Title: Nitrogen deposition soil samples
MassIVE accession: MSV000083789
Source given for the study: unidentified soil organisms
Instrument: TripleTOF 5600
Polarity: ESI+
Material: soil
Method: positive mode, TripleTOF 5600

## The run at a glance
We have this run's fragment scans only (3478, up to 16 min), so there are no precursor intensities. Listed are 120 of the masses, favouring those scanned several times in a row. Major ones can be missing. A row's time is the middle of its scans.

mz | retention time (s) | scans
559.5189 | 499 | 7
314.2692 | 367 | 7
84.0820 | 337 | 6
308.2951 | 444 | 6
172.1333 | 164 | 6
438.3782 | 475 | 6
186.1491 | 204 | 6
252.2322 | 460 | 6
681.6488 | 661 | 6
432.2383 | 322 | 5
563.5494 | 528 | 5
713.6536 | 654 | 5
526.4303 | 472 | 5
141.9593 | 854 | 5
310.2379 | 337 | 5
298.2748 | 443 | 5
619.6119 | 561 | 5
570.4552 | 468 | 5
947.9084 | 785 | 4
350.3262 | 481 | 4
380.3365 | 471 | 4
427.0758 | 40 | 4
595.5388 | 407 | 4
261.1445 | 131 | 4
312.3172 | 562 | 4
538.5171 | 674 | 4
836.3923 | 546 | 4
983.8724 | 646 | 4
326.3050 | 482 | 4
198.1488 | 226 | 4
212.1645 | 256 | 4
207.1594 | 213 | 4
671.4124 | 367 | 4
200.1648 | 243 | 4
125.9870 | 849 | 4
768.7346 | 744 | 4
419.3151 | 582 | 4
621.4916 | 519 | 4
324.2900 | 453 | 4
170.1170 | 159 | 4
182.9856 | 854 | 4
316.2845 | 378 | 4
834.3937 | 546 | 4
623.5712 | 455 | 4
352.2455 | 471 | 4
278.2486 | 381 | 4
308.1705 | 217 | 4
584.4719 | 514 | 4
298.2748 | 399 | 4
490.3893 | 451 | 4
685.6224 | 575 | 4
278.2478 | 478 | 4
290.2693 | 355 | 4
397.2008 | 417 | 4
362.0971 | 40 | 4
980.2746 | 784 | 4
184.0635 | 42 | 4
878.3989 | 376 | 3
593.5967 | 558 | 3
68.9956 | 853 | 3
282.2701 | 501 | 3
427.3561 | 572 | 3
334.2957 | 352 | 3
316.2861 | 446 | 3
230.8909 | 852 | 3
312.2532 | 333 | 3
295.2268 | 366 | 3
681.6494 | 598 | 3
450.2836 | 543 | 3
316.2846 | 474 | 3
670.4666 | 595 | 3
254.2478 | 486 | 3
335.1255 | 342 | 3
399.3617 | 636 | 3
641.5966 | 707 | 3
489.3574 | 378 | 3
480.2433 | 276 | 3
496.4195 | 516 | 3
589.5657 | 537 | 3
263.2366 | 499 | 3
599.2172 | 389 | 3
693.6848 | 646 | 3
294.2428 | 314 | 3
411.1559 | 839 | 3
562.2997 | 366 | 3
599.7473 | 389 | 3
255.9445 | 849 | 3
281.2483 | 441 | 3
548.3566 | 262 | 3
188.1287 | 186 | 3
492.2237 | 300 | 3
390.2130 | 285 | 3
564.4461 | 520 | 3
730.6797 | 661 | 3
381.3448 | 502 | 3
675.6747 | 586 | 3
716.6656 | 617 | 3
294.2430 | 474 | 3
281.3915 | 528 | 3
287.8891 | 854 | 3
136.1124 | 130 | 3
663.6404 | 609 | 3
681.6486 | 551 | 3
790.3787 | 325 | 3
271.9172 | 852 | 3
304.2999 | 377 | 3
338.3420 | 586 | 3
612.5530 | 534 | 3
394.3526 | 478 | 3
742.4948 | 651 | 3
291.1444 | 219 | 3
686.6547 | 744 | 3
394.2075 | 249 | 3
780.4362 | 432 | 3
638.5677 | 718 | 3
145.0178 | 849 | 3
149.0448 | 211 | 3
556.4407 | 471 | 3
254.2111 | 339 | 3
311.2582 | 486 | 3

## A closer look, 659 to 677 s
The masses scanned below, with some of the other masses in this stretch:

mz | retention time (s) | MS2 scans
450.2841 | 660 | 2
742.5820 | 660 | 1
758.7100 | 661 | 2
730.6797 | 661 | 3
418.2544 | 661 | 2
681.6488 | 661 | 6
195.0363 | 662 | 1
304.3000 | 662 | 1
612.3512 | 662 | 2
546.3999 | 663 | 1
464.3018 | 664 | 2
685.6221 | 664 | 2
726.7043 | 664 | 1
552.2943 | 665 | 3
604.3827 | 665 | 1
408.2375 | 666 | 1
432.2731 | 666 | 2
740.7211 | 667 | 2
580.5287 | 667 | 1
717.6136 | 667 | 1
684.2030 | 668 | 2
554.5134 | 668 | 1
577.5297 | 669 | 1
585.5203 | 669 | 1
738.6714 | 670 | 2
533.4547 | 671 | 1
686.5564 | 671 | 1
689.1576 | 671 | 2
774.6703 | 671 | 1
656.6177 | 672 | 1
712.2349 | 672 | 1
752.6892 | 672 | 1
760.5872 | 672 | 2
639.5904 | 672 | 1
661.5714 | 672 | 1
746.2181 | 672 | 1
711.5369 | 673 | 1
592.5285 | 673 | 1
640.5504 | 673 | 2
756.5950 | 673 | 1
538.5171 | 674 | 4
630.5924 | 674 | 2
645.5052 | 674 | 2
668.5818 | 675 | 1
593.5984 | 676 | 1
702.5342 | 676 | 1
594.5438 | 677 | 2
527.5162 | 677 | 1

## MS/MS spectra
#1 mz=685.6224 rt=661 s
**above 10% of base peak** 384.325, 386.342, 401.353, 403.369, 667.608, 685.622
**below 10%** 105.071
Likely formula C44H80N2O3 ([M+H]+, ion C44H81N2O3+). Confidence 0.88. Class: Fatty Acyls.
Peaks: 105.071 = C8H9+ | 384.325 = C26H42NO+ | 386.342 = C26H44NO+ | 401.353 = C26H45N2O+ | 403.369 = C26H47N2O+ | 667.608 = C44H79N2O2+ | 685.622 = C44H81N2O3+ precursor
Chance of each structure for C44H80N2O3 [M+H]+: CCCCCCCCCCCCCCCCCC(=O)NCc1cccc(CNC(=O)CCCCCCCCCCC(O)CCCCCC)c1 12% | CCCCCCCCCCCCCCCCCC(=O)NCc1cccc(CNC(=O)CCCCCCCCCCCCCCCCCO)c1 (in silico) 3% | not listed 85%

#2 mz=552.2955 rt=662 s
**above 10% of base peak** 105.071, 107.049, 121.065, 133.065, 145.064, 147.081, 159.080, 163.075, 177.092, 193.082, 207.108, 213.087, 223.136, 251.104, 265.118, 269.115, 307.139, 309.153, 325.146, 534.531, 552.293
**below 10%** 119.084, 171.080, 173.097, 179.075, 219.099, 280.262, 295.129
Best ion formula, uncertain: C32H42NO7+. A better scan would help confirm this. Confidence 0.79.
Peaks: 105.071 = C8H9+ | 107.049 = C7H7O+ | 119.084 = C9H11+ | 121.065 = C8H9O+ | 133.065 = C9H9O+ | 145.064 = C10H9O+ | 147.081 = C10H11O+ | 159.080 = C11H11O+ | 163.075 = C10H11O2+ | 171.080 = C12H11O+ | 173.097 = C12H13O+ | 177.092 = C11H13O2+ | 219.099 = C13H15O3+ | 251.104 = C17H15O2+ | 269.115 = C17H17O3+ | 280.262 = C18H34NO+ | 325.146 = C20H21O4+ | 552.293 = C32H42NO7+ precursor

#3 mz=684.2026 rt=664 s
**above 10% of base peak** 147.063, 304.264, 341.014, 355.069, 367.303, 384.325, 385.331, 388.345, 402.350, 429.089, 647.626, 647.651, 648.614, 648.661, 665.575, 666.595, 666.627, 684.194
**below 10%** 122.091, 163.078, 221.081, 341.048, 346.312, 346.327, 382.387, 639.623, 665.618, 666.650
Reads as siloxane background ion. A better scan would help confirm this. Confidence 0.93.

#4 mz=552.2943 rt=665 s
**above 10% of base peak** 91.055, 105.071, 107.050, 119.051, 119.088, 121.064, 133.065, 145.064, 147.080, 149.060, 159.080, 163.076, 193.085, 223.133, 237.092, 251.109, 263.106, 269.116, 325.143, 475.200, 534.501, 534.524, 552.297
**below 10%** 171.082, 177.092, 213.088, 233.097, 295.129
Best ion formula, uncertain: C32H42NO7+. Confidence 0.80.
Peaks: 91.055 = C7H7+ | 105.071 = C8H9+ | 107.050 = C7H7O+ | 121.064 = C8H9O+ | 133.065 = C9H9O+ | 145.064 = C10H9O+ | 147.080 = C10H11O+ | 149.060 = C9H9O2+ | 159.080 = C11H11O+ | 163.076 = C10H11O2+ | 171.082 = C12H11O+ | 177.092 = C11H13O2+ | 193.085 = C11H13O3+ | 223.133 = C13H19O3+ | 233.097 = C17H13O+ | 237.092 = C16H13O2+ | 251.109 = C17H15O2+ | 263.106 = C18H15O2+ | 269.116 = C17H17O3+ | 325.143 = C20H21O4+ | 552.297 = C32H42NO7+ precursor

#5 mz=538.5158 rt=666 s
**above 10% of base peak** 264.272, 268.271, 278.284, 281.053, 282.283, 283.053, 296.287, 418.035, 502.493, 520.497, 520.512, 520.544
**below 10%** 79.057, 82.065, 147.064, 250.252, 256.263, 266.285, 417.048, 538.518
Ion formula C34H68NO3+; adduct and structure open. A better scan would help confirm this. Some main peaks are unassigned, so the spectrum may be mixed.

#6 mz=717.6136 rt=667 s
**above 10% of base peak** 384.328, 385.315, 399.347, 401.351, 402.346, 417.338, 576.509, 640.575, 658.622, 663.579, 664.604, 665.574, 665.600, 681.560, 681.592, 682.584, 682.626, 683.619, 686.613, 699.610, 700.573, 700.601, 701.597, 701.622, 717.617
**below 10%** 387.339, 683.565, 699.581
Neutral losses: 2 H2O to 681.592, 3 H2O to 663.579. No formula scored well. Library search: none.

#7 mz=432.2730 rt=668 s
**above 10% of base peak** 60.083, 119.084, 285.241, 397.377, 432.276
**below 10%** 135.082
Best ion formula, uncertain: C25H38NO5+. Another ion of the same compound would help confirm this. Some main peaks are unassigned, so the spectrum may be mixed.

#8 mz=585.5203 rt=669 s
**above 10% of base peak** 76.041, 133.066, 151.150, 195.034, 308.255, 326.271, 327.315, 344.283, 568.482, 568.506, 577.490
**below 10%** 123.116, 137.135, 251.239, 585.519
Likely formula C34H65NO5 ([M+NH4]+, ion C34H69N2O5+). Confidence 0.80.
Peaks: 76.041 = C2H6NO2+ | 133.066 = C9H9O+ | 151.150 = C11H19+ | 251.239 = C17H31O+ | 326.271 = C19H36NO3+ | 344.283 = C19H38NO4+ | 585.519 = C34H69N2O5+ precursor
Chance of each structure for C34H65NO5 [M+NH4]+: CCCCCCCCCCCCCCC(CC(=O)NCC(=O)O)OC(=O)CCCCCCCCCCCC(C)C 16% | CC(C)CCCCCCCCCCCC(=O)OC(CCCCCCCCCCCC(C)C)CC(=O)NCC(=O)O 11% | not listed 73%

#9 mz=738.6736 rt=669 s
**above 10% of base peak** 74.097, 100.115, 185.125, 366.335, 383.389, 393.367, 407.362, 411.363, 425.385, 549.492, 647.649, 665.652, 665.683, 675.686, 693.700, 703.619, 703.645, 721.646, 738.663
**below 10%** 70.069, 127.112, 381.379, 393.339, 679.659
Neutral losses: NH3 to 721.646. Fragments with one fitting formula: 74.097 C4H12N+. No formula scored well. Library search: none.

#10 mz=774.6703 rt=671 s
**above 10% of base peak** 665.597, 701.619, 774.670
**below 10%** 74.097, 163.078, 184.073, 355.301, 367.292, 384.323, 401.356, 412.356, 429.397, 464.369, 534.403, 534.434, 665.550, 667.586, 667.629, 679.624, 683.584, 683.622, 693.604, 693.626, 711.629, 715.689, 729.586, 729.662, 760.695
Best ion formula, uncertain: C50H89NNaO3+. Another ion of the same compound would help confirm this. Confidence 0.63.
Peaks: 74.097 = C4H12N+ | 534.434 = C34H57NNaO2+ | 774.670 = C50H89NNaO3+ precursor

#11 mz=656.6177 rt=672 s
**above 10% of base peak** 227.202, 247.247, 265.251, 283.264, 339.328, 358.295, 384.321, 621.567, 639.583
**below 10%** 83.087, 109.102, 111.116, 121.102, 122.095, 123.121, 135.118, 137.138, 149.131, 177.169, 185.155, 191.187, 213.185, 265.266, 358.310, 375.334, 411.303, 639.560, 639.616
Likely formula C40H78O5 ([M+NH4]+, ion C40H82NO5+). Confidence 0.84.
Peaks: 83.087 = C6H11+ | 121.102 = C9H13+ | 149.131 = C11H17+ | 185.155 = C11H21O2+ | 213.185 = C13H25O2+ | 227.202 = C14H27O2+ | 265.251 = C18H33O+ | 283.264 = C18H35O2+ | 339.328 = C22H43O2+ | 358.295 = C20H40NO4+ | 358.310 = C24H40NO+

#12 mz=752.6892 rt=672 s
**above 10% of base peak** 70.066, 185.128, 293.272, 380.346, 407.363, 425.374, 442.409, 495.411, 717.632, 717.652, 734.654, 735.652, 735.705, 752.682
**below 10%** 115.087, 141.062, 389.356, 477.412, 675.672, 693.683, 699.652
Best ion formula, uncertain: C45H90N3O5+. Confidence 0.54.
Peaks: 70.066 = C4H8N+ | 115.087 = C5H11N2O+ | 185.128 = C9H17N2O2+ | 389.356 = C25H45N2O+ | 407.363 = C25H47N2O2+ | 425.374 = C25H49N2O3+ | 495.411 = C29H55N2O4+ | 717.652 = C45H85N2O4+ | 752.682 = C45H90N3O5+ precursor
Chance of each structure for C45H86N2O5 [M+NH4]+: CCCCCCCCC=CCCCCCCCCCC(=O)OC(CCCCCCCCCCC)CCCCCCCC(=O)NC(CCCN)C(=O)O 21% | CCCCCCCCC=CCCCCCCCCCC(=O)OC(CCCCCCCCCCCCCCCCC)CC(=O)NC(CCCN)C(=O)O (in silico) 4% | not listed 75%

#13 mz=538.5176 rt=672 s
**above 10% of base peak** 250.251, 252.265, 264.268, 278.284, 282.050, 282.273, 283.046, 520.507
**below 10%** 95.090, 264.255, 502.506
Tentatively the lipid Cer 34:1;O2 (C34H67NO3, [M+H]+). A better scan would help confirm this. Confidence 0.62.
Peaks: 250.251 = C17H32N+ | 264.268 = C18H34N+ | 278.284 = C19H36N+ | 520.507 = C34H66NO2+

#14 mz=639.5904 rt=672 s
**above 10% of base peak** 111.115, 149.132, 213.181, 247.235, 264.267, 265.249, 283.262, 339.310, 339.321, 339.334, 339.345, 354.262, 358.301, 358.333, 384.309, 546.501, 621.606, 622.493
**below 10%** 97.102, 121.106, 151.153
Comes out with scan 11, and the two masses fit one molecule, C40H78O5, as [M+NH4]+ there and [M+H]+ here. That would make the ion C40H79O5+.

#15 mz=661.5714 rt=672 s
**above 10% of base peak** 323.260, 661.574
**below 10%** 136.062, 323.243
Appears at about the same time as scan 11, and together they fit one molecule, C40H78O5, as [M+NH4]+ there and [M+Na]+ here. That would make the ion C40H78NaO5+.
Peaks: 323.260 = C20H35O3+ | 661.574 = C40H78NaO5+ precursor

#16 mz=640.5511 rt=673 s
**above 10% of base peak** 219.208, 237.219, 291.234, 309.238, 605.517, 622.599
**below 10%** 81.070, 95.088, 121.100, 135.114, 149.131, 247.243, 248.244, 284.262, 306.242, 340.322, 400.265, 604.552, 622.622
Best ion formula, uncertain: C38H74NO6+. A better scan would help confirm this.

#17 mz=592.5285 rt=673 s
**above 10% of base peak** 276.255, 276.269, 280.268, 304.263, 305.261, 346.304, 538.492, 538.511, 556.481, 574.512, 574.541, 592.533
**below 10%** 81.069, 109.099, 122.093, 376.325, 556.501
Ion formula C37H70NO4+; adduct and structure open. A better scan would help confirm this.

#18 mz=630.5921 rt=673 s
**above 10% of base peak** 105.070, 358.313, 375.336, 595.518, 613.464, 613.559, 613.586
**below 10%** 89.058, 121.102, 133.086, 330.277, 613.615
Tentatively CCCCCCCCCCCCCCCC(=O)NCc1cccc(CNC(=O)CCCCCCCCCCCCCCC)c1 or a related isomer (C40H72N2O2, [M+NH4]+). Confidence 0.66.
Peaks: 105.070 = C8H9+ | 330.277 = C22H36NO+ | 358.313 = C24H40NO+ | 375.336 = C24H43N2O+

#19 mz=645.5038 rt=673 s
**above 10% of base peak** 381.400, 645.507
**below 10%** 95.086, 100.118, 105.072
Best ion formula, uncertain: C38H70NaO6+. Another ion of the same compound would help confirm this.

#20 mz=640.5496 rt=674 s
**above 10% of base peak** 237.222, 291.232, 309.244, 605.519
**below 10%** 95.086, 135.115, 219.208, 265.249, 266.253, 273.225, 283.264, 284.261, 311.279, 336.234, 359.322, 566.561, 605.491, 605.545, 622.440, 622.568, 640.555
Likely formula C38H70O6 ([M+NH4]+, ion C38H74NO6+). A better scan would help confirm this. Confidence 0.83.
Peaks: 95.086 = C7H11+ | 237.222 = C16H29O+ | 283.264 = C18H35O2+ | 291.232 = C19H31O2+ | 309.244 = C19H33O3+ | 605.519 = C38H69O5+ | 640.555 = C38H74NO6+ precursor

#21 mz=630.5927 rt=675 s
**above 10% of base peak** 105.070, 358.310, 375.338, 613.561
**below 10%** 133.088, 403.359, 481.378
Tentatively CCCCCCCCCCCCCCCC(=O)NCc1cccc(CNC(=O)CCCCCCCCCCCCCCC)c1 or a related isomer (C40H72N2O2, [M+NH4]+). Confidence 0.68.
Peaks: 105.070 = C8H9+ | 358.310 = C24H40NO+ | 375.338 = C24H43N2O+ | 403.359 = C27H47O2+ | 613.561 = C40H73N2O2+

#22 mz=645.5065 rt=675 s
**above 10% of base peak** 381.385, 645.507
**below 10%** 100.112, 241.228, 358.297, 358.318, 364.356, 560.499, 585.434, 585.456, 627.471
Appears at about the same time as scan 20, and together they fit one molecule, C38H70O6, as [M+NH4]+ there and [M+Na]+ here. So this ion is probably C38H70NaO6+.

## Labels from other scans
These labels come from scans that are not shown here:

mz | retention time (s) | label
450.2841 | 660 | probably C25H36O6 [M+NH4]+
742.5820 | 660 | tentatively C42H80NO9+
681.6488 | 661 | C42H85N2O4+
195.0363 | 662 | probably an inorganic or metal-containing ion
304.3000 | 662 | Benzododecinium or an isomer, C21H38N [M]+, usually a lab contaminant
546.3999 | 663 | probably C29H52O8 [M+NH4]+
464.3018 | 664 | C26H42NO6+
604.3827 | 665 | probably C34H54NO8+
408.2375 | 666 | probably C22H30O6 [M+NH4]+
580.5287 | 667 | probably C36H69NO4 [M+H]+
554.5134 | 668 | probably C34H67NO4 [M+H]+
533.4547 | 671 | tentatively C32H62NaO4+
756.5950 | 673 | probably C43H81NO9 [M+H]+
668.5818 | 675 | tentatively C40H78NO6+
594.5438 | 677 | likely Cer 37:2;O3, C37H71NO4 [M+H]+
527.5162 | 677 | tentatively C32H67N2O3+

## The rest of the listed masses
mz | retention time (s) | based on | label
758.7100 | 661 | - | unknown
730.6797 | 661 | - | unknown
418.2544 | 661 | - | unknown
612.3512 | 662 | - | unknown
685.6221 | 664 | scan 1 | probably C44H80N2O3 [M+H]+
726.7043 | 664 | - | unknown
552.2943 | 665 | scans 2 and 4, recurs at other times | tentatively C32H42NO7+ (perhaps background, or a peak's tail)
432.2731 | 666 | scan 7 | tentatively C25H38NO5+ (the spectrum may be mixed)
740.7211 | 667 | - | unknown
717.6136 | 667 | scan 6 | unknown
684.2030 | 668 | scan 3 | probably a siloxane background ion
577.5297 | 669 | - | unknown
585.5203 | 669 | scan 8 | probably C34H65NO5 [M+NH4]+
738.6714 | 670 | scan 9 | unknown
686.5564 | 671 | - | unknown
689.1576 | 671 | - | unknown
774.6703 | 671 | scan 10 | tentatively C50H89NNaO3+
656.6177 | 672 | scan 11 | probably C40H78O5 [M+NH4]+
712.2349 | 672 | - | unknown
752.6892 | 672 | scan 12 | tentatively C45H90N3O5+
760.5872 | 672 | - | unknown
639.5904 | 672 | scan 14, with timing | probably [M+H]+ of the molecule that gives 656.6177 (C40H78O5)
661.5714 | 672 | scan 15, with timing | probably [M+Na]+ of the molecule that gives 656.6177 (C40H78O5)
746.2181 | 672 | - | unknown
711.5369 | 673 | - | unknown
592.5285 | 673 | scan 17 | probably C37H70NO4+
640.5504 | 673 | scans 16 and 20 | probably C38H70O6 [M+NH4]+
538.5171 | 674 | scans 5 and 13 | tentatively Cer 34:1;O2, C34H67NO3 [M+H]+
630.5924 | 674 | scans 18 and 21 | tentatively CCCCCCCCCCCCCCCC(=O)NCc1cccc(CNC(=O)CCCCCCCCCCCCCCC)c1 or an isomer, C40H72N2O2 [M+NH4]+
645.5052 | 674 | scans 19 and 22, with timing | probably [M+Na]+ of the molecule that gives 640.5504 (C38H70O6)
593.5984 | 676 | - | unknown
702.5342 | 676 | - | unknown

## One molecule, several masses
- At 672 s, 3 masses probably come from one molecule, C40H78O5: 656.6177 [M+NH4]+, 639.5904 [M+H]+ and 661.5714 [M+Na]+.
- At 673 s, 2 masses probably come from one molecule, C38H70O6: 640.5504 [M+NH4]+ and 645.5052 [M+Na]+.